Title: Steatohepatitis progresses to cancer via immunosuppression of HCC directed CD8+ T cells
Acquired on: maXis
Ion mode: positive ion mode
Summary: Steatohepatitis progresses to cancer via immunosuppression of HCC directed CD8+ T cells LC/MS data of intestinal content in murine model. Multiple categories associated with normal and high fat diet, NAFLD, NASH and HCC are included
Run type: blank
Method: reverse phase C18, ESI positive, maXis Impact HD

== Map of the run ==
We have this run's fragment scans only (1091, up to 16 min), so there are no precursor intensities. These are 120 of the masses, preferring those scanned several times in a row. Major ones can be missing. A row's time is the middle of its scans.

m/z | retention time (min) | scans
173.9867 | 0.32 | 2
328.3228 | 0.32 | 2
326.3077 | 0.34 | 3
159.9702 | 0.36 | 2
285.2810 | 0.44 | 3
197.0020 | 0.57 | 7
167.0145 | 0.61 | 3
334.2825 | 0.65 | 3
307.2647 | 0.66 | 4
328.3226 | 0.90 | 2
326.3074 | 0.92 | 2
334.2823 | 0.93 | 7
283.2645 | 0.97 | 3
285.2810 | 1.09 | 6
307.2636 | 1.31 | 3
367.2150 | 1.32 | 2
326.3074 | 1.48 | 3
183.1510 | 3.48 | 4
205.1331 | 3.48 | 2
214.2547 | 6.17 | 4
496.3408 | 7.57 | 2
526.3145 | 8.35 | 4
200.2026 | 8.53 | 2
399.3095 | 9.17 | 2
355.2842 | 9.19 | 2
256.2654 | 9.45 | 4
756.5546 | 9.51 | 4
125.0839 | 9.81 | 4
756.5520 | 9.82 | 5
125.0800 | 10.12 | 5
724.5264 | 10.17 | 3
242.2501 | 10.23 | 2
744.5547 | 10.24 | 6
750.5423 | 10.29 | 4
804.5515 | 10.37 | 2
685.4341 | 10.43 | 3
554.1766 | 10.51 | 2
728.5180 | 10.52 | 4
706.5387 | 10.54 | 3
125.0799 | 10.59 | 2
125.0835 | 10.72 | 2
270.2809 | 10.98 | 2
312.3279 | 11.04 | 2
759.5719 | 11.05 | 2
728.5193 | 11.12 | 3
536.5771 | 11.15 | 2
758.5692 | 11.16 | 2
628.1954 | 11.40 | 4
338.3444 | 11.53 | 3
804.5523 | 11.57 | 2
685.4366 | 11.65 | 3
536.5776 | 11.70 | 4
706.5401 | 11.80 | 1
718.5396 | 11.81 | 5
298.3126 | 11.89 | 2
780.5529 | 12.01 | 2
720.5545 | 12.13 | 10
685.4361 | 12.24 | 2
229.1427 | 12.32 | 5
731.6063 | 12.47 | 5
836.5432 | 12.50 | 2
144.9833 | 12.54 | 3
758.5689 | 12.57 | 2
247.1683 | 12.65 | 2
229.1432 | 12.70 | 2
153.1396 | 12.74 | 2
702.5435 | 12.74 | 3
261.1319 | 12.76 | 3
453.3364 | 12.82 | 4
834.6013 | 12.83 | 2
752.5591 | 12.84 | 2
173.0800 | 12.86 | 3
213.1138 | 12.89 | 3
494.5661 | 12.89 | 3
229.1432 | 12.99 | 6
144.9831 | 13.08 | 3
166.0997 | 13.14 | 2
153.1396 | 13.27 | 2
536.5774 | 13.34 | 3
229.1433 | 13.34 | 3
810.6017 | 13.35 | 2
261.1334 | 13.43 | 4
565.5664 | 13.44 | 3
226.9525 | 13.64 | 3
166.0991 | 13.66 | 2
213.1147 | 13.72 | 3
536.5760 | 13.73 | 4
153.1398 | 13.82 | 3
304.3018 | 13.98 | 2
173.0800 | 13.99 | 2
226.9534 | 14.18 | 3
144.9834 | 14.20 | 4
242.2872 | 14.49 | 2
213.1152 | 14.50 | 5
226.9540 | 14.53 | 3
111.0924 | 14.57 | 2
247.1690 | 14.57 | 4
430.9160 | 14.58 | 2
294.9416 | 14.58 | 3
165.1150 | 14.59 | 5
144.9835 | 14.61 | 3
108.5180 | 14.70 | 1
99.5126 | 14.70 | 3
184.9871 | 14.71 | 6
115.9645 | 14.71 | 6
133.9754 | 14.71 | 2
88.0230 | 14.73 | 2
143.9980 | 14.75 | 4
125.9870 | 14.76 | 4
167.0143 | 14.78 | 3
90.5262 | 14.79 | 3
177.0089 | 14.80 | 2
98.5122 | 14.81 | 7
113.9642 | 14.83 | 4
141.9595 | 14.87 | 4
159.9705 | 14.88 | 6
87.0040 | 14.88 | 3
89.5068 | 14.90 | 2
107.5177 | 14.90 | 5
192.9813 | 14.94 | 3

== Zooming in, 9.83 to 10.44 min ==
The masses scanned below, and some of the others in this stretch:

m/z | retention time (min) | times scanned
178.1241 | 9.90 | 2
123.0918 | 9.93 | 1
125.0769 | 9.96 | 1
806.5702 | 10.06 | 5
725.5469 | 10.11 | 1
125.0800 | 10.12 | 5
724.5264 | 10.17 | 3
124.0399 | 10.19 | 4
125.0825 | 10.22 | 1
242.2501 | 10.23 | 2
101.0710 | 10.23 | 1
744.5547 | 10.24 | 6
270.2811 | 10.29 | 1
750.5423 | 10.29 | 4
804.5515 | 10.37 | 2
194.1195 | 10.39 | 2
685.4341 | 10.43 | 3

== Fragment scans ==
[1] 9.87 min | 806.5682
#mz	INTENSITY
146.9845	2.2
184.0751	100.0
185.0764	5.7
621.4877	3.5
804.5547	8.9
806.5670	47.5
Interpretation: C46H81NO8P+; most likely C46H80NO8P as [M+H]+. No structure assigned. Likely class: Glycerophospholipids.

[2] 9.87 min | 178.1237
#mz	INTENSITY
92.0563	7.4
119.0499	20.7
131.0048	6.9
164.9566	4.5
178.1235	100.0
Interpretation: Tentative composition C11H16NO+.
Assigned peaks: m/z 119.0499 C8H7O+ (loss of C3H9N); m/z 178.1235 precursor

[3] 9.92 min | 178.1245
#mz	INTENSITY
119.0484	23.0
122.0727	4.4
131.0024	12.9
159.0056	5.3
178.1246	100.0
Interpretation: Tentative composition C11H16NO+.
Assigned peaks: m/z 119.0484 C8H7O+ (loss of C3H9N); m/z 178.1246 precursor

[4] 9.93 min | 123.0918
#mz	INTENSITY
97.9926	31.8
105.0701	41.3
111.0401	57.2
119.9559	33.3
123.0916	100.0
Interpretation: Tentative composition C7H11N2+.

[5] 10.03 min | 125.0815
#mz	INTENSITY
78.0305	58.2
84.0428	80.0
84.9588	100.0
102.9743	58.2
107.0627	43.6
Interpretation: Tentative composition C5H9N4+. This scan alone may not settle the call.

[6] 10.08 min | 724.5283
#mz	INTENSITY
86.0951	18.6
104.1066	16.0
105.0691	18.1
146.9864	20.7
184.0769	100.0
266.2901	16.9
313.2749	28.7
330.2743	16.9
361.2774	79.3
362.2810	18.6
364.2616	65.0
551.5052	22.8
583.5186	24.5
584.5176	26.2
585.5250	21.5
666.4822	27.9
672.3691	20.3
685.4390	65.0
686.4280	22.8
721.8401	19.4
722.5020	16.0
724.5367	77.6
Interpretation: Fragments with one fitting formula: 104.1066 C5H14NO+, 86.0951 C5H12N+. Commonly read as 104.1066 (choline), 86.0951 (leucine or isoleucine immonium), though other structures fit. Formula: undetermined. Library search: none.

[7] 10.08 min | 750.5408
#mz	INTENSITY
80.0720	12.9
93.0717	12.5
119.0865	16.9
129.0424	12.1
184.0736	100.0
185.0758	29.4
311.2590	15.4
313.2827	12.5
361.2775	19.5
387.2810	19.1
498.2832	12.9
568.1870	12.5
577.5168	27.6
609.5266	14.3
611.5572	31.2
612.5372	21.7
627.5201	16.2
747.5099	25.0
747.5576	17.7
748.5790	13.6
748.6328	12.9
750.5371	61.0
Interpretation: Tentative composition C43H77NO7P+.
Assigned peaks: m/z 119.0865 C9H11+; m/z 311.2590 C19H35O3+; m/z 609.5266 C41H69O3+; m/z 612.5372 C40H70NO3+; m/z 750.5371 precursor

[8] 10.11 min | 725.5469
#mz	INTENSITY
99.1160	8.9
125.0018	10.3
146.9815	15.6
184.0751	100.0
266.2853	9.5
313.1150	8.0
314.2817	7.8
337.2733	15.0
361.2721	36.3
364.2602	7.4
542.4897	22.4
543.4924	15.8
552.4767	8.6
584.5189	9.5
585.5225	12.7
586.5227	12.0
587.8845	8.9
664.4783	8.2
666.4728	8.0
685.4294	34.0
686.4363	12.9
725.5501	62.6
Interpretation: Fragments with one fitting formula: 99.1160 C7H15+. Formula: undetermined. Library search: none.

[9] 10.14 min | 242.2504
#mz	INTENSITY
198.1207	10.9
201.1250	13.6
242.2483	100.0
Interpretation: Tentative composition C15H32NO+. This scan alone may not settle the call.

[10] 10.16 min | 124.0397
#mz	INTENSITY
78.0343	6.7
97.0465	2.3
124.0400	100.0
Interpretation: Tentatively Picolinic acid, O=C(O)c1ccccn1 (C6H5NO2, [M+H]+). This scan alone may not settle the call.
Assigned peaks: m/z 78.0343 C5H4N+ (loss of CH2O2); m/z 124.0400 precursor
Candidates for C6H5NO2 [M+H]+, with the chance of each: Picolinic acid, O=C(O)c1ccccn1 (0.67); 2H-azepine-3,4-dione, O=C1C=CC=NCC1=O (0.03); something else (0.30)

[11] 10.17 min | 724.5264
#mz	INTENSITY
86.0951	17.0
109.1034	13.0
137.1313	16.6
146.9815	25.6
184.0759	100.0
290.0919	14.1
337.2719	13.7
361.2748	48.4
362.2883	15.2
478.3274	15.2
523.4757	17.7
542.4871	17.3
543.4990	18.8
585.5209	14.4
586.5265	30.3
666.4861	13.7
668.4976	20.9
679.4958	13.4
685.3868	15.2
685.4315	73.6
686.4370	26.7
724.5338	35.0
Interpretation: Tentative composition C41H75NO7P+.
Assigned peaks: m/z 86.0951 C5H12N+; m/z 137.1313 C10H17+; m/z 184.0759 C12H10NO+; m/z 290.0919 C15H17NO3P+; m/z 337.2719 C21H37O3+; m/z 361.2748 C23H37O3+; m/z 478.3274 C24H49NO6P+; m/z 523.4757 C33H63O4+; m/z 666.4861 C38H69NO6P+ (loss of C3H6O); m/z 668.4976 C38H71NO6P+ (loss of C3H4O); m/z 724.5338 precursor

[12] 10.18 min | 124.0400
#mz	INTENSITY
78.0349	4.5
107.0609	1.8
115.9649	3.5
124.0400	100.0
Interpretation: Composition C6H6NO2+; not identified further. This scan alone may not settle the call.

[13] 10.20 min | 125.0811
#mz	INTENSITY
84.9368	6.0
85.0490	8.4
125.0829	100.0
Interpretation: Tentative composition C5H9N4+. This scan alone may not settle the call.

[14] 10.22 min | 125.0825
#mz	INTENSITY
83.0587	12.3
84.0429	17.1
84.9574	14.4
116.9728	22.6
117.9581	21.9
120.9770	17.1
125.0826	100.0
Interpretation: Tentative composition C5H9N4+. This scan alone may not settle the call.

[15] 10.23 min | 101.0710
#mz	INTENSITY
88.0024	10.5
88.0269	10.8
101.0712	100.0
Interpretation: Tentative composition C4H9N2O+.

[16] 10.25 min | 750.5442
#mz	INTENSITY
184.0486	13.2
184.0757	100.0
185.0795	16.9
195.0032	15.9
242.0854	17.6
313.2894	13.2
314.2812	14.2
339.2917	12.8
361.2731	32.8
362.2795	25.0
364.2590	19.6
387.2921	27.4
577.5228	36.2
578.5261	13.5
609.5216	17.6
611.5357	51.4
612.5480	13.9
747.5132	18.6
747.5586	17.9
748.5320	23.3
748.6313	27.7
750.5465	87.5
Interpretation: Tentative composition C43H77NO7P+. Likely class: Glycerophospholipids. This scan alone may not settle the call.
Assigned peaks: m/z 184.0757 C12H10NO+; m/z 195.0032 C5H8O6P+; m/z 313.2894 C23H37+; m/z 361.2731 C23H37O3+; m/z 362.2795 C19H41NO3P+; m/z 364.2590 C18H39NO4P+; m/z 577.5228 C37H69O4+; m/z 750.5465 precursor

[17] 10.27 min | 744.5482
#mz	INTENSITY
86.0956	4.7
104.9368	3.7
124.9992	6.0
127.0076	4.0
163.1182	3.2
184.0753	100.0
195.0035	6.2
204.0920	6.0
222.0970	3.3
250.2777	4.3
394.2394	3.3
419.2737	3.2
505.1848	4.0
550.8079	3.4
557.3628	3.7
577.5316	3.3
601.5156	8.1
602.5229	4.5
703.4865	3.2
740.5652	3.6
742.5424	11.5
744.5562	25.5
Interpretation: C41H79NO8P+; most likely C41H78NO8P as [M+H]+. No structure assigned. Likely class: Glycerophospholipids.
Assigned peaks: m/z 86.0956 C5H12N+; m/z 124.9992 C2H6O4P+; m/z 195.0035 C5H8O6P+; m/z 602.5229 C35H73NO4P+; m/z 744.5562 precursor

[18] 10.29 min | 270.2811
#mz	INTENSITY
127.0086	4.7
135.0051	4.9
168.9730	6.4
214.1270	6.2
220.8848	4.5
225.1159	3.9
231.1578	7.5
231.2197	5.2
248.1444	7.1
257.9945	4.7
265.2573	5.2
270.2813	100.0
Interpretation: Tentative composition C17H36NO+. This scan alone may not settle the call.

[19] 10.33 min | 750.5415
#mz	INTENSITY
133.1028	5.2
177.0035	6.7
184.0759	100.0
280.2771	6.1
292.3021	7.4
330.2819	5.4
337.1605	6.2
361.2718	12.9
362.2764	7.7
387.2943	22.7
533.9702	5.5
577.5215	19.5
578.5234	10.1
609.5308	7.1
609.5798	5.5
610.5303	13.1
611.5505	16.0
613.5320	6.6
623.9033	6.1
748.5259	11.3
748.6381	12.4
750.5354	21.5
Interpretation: Tentative composition C43H77NO7P+.
Assigned peaks: m/z 133.1028 C10H13+; m/z 184.0759 C12H10NO+; m/z 292.3021 C20H38N+; m/z 330.2819 C22H36NO+; m/z 337.1605 C25H21O+; m/z 361.2718 C23H37O3+; m/z 577.5215 C37H69O4+; m/z 610.5303 C37H73NO3P+; m/z 613.5320 C37H74O4P+; m/z 750.5354 precursor

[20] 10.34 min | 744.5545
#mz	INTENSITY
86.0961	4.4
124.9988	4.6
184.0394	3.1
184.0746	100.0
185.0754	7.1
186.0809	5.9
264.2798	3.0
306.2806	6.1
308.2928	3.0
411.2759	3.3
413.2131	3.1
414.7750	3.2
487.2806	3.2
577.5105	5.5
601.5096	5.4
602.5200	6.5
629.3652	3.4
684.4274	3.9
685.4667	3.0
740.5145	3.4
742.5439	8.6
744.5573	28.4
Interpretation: C41H79NO8P+; most likely C41H78NO8P as [M+H]+. No structure assigned. Likely class: Glycerophospholipids.
Assigned peaks: m/z 86.0961 C5H12N+; m/z 124.9988 C2H6O4P+; m/z 306.2806 C20H36NO+; m/z 744.5573 precursor

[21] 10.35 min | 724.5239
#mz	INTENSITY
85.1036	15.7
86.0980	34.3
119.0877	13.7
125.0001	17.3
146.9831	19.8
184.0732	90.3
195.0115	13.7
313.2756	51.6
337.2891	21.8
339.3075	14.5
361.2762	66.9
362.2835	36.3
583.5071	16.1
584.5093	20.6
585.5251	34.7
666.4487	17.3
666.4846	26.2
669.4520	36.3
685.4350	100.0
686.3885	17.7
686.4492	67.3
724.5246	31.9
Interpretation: Tentative composition C41H75NO7P+. Likely class: Glycerophospholipids. This scan alone may not settle the call.
Assigned peaks: m/z 86.0980 C5H12N+; m/z 125.0001 C2H6O4P+; m/z 146.9831 C4H4O4P+; m/z 184.0732 C5H15NO4P+; m/z 313.2756 C19H37O3+; m/z 339.3075 C25H39+; m/z 583.5071 C39H67O3+; m/z 585.5251 C39H69O3+; m/z 666.4487 C37H65NO7P+ (loss of C4H10); m/z 666.4846 C38H69NO6P+ (loss of C3H6O); m/z 724.5246 precursor

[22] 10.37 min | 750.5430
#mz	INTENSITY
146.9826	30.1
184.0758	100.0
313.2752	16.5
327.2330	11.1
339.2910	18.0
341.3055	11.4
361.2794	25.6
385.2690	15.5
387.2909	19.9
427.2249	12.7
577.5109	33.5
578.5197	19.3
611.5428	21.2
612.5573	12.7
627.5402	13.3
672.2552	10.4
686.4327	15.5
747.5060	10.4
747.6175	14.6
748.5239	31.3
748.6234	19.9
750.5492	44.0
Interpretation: Tentative composition C43H77NO7P+. Likely class: Glycerophospholipids.
Assigned peaks: m/z 146.9826 C4H4O4P+; m/z 184.0758 C12H10NO+; m/z 313.2752 C19H37O3+; m/z 327.2330 C22H31O2+; m/z 339.2910 C21H39O3+; m/z 341.3055 C21H41O3+; m/z 387.2909 C25H39O3+; m/z 427.2249 C22H36O6P+; m/z 611.5428 C41H71O3+; m/z 627.5402 C41H71O4+; m/z 750.5492 precursor

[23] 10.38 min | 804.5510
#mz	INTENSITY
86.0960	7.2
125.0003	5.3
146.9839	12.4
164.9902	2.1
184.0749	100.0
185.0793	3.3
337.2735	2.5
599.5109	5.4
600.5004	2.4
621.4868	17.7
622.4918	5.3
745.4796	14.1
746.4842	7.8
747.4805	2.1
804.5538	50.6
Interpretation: Composition C44H80NNaO8P+; not identified further. Likely class: Glycerophospholipids.
Assigned peaks: m/z 86.0960 C5H12N+; m/z 146.9839 C4H4O4P+; m/z 745.4796 C41H71NaO8P+ (loss of C3H9N); m/z 804.5538 precursor

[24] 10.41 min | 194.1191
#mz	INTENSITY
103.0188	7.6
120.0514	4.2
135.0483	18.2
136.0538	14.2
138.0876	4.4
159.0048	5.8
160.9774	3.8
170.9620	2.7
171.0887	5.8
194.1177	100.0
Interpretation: Composition C11H16NO2+; not identified further. This scan alone may not settle the call.

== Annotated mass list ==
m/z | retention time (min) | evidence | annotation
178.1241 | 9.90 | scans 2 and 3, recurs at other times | tentatively C11H16NO+ (perhaps background, or a peak's tail)
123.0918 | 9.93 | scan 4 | tentatively C7H11N2+
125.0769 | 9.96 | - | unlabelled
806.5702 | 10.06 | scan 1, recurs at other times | probably C46H80NO8P [M+H]+ (perhaps background, or a peak's tail)
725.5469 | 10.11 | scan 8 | unlabelled
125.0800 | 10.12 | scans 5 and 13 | tentatively C5H9N4+
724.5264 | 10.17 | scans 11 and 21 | tentatively C41H75NO7P+
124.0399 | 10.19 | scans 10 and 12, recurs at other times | tentatively Picolinic acid, C6H5NO2 [M+H]+ (perhaps background, or a peak's tail)
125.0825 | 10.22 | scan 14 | tentatively C5H9N4+
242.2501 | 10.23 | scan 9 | tentatively C15H32NO+
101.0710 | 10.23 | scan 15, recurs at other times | tentatively C4H9N2O+ (perhaps background, or a peak's tail)
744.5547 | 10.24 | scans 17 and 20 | probably C41H78NO8P [M+H]+
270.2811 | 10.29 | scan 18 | tentatively C17H36NO+
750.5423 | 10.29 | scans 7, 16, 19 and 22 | tentatively C43H77NO7P+
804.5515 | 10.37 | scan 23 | C44H80NNaO8P+
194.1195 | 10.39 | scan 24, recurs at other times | probably C11H16NO2+ (perhaps background, or a peak's tail)
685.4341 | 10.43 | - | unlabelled